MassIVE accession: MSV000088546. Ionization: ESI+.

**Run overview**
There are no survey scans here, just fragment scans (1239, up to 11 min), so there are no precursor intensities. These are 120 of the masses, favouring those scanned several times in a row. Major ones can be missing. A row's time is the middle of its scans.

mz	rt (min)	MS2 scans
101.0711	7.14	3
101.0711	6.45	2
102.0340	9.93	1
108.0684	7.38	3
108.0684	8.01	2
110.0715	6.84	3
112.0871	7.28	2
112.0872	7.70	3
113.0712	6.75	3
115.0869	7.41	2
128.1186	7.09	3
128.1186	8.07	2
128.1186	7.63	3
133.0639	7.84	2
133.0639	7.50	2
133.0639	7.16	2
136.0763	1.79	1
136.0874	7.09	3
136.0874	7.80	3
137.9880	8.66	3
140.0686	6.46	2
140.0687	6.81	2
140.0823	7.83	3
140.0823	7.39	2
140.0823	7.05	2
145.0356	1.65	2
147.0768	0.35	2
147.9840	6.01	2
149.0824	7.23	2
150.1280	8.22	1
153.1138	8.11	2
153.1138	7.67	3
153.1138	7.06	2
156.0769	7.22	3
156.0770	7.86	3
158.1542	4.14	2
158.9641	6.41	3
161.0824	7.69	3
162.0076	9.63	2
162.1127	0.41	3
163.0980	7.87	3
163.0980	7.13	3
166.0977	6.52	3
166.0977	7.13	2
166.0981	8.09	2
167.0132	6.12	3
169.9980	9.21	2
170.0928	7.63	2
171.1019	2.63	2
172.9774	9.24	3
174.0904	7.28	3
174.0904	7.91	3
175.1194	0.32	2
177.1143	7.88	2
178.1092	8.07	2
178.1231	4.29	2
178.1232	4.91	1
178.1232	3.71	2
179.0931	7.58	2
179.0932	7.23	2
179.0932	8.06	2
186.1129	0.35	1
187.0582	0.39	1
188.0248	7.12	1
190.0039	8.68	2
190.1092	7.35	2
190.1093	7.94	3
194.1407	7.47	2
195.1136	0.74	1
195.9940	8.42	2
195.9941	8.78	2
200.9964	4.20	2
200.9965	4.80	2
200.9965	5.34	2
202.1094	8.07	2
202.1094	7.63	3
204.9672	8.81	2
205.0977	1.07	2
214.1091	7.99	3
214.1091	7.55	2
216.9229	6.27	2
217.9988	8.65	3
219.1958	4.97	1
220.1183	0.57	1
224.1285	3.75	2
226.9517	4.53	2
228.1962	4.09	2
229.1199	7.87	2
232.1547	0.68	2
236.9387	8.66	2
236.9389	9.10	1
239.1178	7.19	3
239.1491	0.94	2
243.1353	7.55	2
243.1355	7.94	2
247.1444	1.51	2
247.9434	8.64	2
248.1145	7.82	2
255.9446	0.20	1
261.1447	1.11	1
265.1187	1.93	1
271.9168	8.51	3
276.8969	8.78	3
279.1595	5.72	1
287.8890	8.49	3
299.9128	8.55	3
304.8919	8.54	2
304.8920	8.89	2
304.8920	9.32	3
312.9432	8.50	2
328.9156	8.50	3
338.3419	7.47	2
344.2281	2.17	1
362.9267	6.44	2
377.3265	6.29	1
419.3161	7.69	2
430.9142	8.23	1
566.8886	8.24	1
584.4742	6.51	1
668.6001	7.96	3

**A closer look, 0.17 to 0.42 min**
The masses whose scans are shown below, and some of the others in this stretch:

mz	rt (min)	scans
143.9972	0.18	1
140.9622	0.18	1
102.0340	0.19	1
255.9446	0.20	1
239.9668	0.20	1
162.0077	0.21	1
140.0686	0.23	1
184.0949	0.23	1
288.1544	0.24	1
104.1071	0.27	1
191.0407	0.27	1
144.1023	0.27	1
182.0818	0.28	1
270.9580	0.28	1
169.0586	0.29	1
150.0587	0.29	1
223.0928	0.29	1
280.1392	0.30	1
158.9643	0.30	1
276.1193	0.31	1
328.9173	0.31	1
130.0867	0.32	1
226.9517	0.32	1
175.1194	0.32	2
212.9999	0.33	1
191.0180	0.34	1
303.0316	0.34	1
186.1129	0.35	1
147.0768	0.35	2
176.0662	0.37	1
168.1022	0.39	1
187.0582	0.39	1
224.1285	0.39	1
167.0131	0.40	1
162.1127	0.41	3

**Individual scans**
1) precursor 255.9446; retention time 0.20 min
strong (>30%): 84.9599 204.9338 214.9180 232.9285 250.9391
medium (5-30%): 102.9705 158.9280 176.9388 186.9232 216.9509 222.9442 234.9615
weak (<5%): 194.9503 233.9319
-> Reads as inorganic or metal-containing ion.

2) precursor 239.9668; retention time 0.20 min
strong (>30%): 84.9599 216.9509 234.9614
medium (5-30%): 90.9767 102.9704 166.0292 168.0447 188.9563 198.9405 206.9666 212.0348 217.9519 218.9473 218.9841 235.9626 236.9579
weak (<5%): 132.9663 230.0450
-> Reads as inorganic or metal-containing ion.

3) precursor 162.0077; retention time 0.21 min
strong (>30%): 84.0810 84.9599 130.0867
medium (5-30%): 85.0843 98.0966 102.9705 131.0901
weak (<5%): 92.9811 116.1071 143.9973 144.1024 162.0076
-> Likely calcium adduct ion: CaC3H8NO4+.

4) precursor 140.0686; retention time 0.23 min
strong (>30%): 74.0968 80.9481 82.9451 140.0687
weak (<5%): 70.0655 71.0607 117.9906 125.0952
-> Reads as inorganic or metal-containing ion. This scan alone may not settle the call.

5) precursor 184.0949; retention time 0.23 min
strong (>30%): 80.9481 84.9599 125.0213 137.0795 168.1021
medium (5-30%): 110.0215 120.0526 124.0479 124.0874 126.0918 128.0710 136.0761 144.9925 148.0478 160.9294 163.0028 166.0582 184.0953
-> Composition C7H15NNaO3+; not identified further. Another ion of the same compound would help confirm this. Some main peaks are unassigned, so the spectrum may be mixed.

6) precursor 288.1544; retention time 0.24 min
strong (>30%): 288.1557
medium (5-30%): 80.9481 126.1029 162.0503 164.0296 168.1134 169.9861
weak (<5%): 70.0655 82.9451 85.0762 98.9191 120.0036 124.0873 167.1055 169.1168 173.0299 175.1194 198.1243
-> Low-mass fragments fit 168.1134 C8H14N3O+, 126.1029 C6H12N3+, 124.0873 C6H10N3+, 85.0762 C4H9N2+, 70.0655 C4H8N+.

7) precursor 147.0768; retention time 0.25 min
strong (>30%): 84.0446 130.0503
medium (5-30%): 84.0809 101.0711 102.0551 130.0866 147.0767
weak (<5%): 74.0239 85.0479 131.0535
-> [M+H]+, C5H10N2O3, NC(=O)CCC(N)C(=O)O, Glutamine [level 2]. Belongs to Organic acids and derivatives / Carboxylic acids and derivatives.
Annotated peaks:
84.0446 C4H6NO+ (loss of CH5NO2)
101.0711 C4H9N2O+ (loss of CH2O2)
102.0551 C4H8NO2+ (loss of CH3NO)
130.0503 C5H8NO3+ (loss of NH3)
147.0767 precursor

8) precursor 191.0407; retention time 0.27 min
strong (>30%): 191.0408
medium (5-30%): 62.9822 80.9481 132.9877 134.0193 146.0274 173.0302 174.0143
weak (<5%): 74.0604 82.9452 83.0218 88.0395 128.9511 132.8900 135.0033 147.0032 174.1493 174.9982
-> Comes out with scan 7, and the two masses fit one molecule, C5H10N2O3, as [M+H]+ there and [M+2Na-H]+ here. Going by this scan only: Neutral losses: NH3 to 174.0143, H2O to 173.0302.

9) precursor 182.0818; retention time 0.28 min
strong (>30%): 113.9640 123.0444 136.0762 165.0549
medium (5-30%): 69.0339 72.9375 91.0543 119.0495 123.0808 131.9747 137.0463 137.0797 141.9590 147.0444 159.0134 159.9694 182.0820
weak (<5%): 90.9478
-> Composition C9H12NO3+; not identified further. Class: Carboxylic acids and derivatives.
Annotated peaks:
69.0339 C4H5O+ (loss of C5H7NO2)
91.0543 C7H7+ (loss of C2H5NO3)
119.0495 C8H7O+ (loss of CH5NO2)
123.0444 C7H7O2+ (loss of C2H5NO)
123.0808 C8H11O+ (loss of CHNO2)
136.0762 C8H10NO+ (loss of CH2O2)
147.0444 C9H7O2+ (loss of H2O + NH3)
165.0549 C9H9O3+ (loss of NH3)
182.0820 precursor

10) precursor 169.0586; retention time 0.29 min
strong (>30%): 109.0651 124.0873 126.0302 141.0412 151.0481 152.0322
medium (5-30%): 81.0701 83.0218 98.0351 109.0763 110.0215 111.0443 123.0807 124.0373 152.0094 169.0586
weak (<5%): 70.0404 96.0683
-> Elutes with scan 7, and together they fit one molecule, C5H10N2O3, as [M+H]+ there and [M+Na]+ here. The ion is then C5H10N2NaO3+.

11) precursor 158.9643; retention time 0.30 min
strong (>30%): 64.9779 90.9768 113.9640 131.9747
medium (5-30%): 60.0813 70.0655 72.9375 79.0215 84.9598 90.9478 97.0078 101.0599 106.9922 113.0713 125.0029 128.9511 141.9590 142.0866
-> Reads as salt cluster ion. This scan alone may not settle the call.

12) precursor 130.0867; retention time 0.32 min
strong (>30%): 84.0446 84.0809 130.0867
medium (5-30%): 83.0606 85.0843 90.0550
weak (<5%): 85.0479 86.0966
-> [M+H]+ of C6H11NO2; best candidate, uncertain: Pipecolic acid, O=C(O)C1CCCCN1. Class: Carboxylic acids and derivatives.
Annotated peaks:
84.0446 C4H6NO+ (loss of C2H6O)
84.0809 C5H10N+ (loss of CH2O2)
90.0550 C3H8NO2+ (loss of C3H4)
130.0867 precursor
Ranked candidates for C6H11NO2 [M+H]+:
Pipecolic acid, O=C(O)C1CCCCN1: 0.69
not listed: 0.31

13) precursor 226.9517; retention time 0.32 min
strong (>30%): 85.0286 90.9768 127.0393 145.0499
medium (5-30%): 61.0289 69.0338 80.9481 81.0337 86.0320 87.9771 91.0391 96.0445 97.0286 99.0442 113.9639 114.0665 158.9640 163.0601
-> Reads as salt cluster ion. This scan alone may not settle the call.

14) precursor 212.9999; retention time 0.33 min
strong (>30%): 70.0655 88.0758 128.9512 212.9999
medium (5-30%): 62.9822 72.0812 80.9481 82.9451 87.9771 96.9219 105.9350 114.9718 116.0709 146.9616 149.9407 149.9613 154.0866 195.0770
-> Reads as inorganic or metal-containing ion. This scan alone may not settle the call.

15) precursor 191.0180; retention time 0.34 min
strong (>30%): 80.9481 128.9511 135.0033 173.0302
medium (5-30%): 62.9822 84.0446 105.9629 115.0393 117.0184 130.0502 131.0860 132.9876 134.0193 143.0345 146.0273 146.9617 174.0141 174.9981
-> Composition C5H4N4NaO3+; not identified further. Another ion of the same compound would help confirm this.

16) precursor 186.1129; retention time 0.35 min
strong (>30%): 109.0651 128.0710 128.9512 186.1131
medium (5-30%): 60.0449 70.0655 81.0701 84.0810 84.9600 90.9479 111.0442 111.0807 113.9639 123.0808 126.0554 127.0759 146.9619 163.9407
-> Tentative composition C9H16NO3+.
Annotated peaks:
60.0449 C2H6NO+ (loss of C7H10O2)
70.0655 C4H8N+ (loss of C5H8O3)
81.0701 C6H9+ (loss of C3H7NO3)
84.0810 C5H10N+ (loss of C4H6O3)
109.0651 C7H9O+ (loss of C2H7NO2)
111.0442 C6H7O2+ (loss of C3H9NO)
111.0807 C7H11O+ (loss of C2H5NO2)
123.0808 C8H11O+ (loss of CH5NO2)
126.0554 C6H8NO2+ (loss of C3H8O)
127.0759 C7H11O2+ (loss of C2H5NO)
128.0710 C6H10NO2+ (loss of C3H6O)
186.1131 precursor

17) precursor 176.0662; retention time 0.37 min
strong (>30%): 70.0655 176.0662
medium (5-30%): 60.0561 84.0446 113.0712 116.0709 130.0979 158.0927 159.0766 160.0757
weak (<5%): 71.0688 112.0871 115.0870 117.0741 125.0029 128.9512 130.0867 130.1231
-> Tentative composition C5H10N3O4+. This scan alone may not settle the call.
Annotated peaks:
70.0655 C4H8N+ (loss of CH2N2O4)
84.0446 C4H6NO+ (loss of CH4N2O3)
176.0662 precursor
Ranked candidates for C5H9N3O4 [M+H]+:
Guanidinosuccinate, N=C(N)NC(CC(=O)O)C(=O)O: 0.43
not listed: 0.57

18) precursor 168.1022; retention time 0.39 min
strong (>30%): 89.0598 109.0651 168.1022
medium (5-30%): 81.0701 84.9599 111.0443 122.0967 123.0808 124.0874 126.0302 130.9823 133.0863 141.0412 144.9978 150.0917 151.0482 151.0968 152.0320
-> Likely formula C9H13NO2 ([M+H]+, ion C9H14NO2+).
Annotated peaks:
81.0701 C6H9+ (loss of C3H5NO2)
109.0651 C7H9O+ (loss of C2H5NO)
111.0443 C6H7O2+ (loss of C3H7N)
122.0967 C8H12N+ (loss of CH2O2)
123.0808 C8H11O+ (loss of CH3NO)
150.0917 C9H12NO+ (loss of H2O)
168.1022 precursor
Ranked candidates for C9H13NO2 [M+H]+:
Azaspirodecanedione, O=C1CC2(CCCC2)CC(=O)N1: 0.45
not listed: 0.55

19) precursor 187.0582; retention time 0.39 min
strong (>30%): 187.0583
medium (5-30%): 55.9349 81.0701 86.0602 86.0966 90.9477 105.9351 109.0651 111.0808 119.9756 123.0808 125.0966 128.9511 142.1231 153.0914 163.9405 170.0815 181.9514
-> No annotation.

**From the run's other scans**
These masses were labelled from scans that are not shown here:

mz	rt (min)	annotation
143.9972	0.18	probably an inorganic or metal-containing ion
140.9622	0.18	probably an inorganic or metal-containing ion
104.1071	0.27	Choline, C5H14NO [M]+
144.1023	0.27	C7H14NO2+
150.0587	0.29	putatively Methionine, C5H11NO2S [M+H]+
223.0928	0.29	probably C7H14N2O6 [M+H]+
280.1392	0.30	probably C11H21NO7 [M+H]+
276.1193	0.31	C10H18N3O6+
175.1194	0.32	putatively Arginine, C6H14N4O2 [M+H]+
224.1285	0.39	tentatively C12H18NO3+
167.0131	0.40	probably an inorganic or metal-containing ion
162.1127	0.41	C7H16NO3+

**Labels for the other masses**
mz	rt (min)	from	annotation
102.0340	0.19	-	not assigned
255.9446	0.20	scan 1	probably an inorganic or metal-containing ion
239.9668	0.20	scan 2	probably an inorganic or metal-containing ion
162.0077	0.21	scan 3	probably a calcium adduct ion
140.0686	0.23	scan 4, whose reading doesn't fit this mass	not assigned
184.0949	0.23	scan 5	probably C7H15NNaO3+ (the spectrum may be mixed)
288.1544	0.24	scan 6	not assigned
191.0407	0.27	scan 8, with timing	probably [M+2Na-H]+ of the molecule that gives 147.0768 (putatively Glutamine)
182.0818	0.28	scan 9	C9H12NO3+
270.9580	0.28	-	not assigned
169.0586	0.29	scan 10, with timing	probably [M+Na]+ of the molecule that gives 147.0768 (putatively Glutamine)
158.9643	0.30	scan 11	probably a salt cluster ion
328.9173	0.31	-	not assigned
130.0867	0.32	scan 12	tentatively Pipecolic acid, C6H11NO2 [M+H]+
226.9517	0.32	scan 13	probably a salt cluster ion
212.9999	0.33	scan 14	probably an inorganic or metal-containing ion
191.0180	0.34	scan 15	probably C5H4N4NaO3+
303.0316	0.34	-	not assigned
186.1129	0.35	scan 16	tentatively C9H16NO3+
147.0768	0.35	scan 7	putatively Glutamine, C5H10N2O3 [M+H]+
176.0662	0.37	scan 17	tentatively C5H10N3O4+
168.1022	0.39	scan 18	probably C9H13NO2 [M+H]+
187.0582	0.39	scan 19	not assigned

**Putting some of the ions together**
- At 0.35 min, 3 masses probably come from one molecule, putatively Glutamine (C5H10N2O3): 147.0768 [M+H]+, 169.0586 [M+Na]+ and 191.0407 [M+2Na-H]+.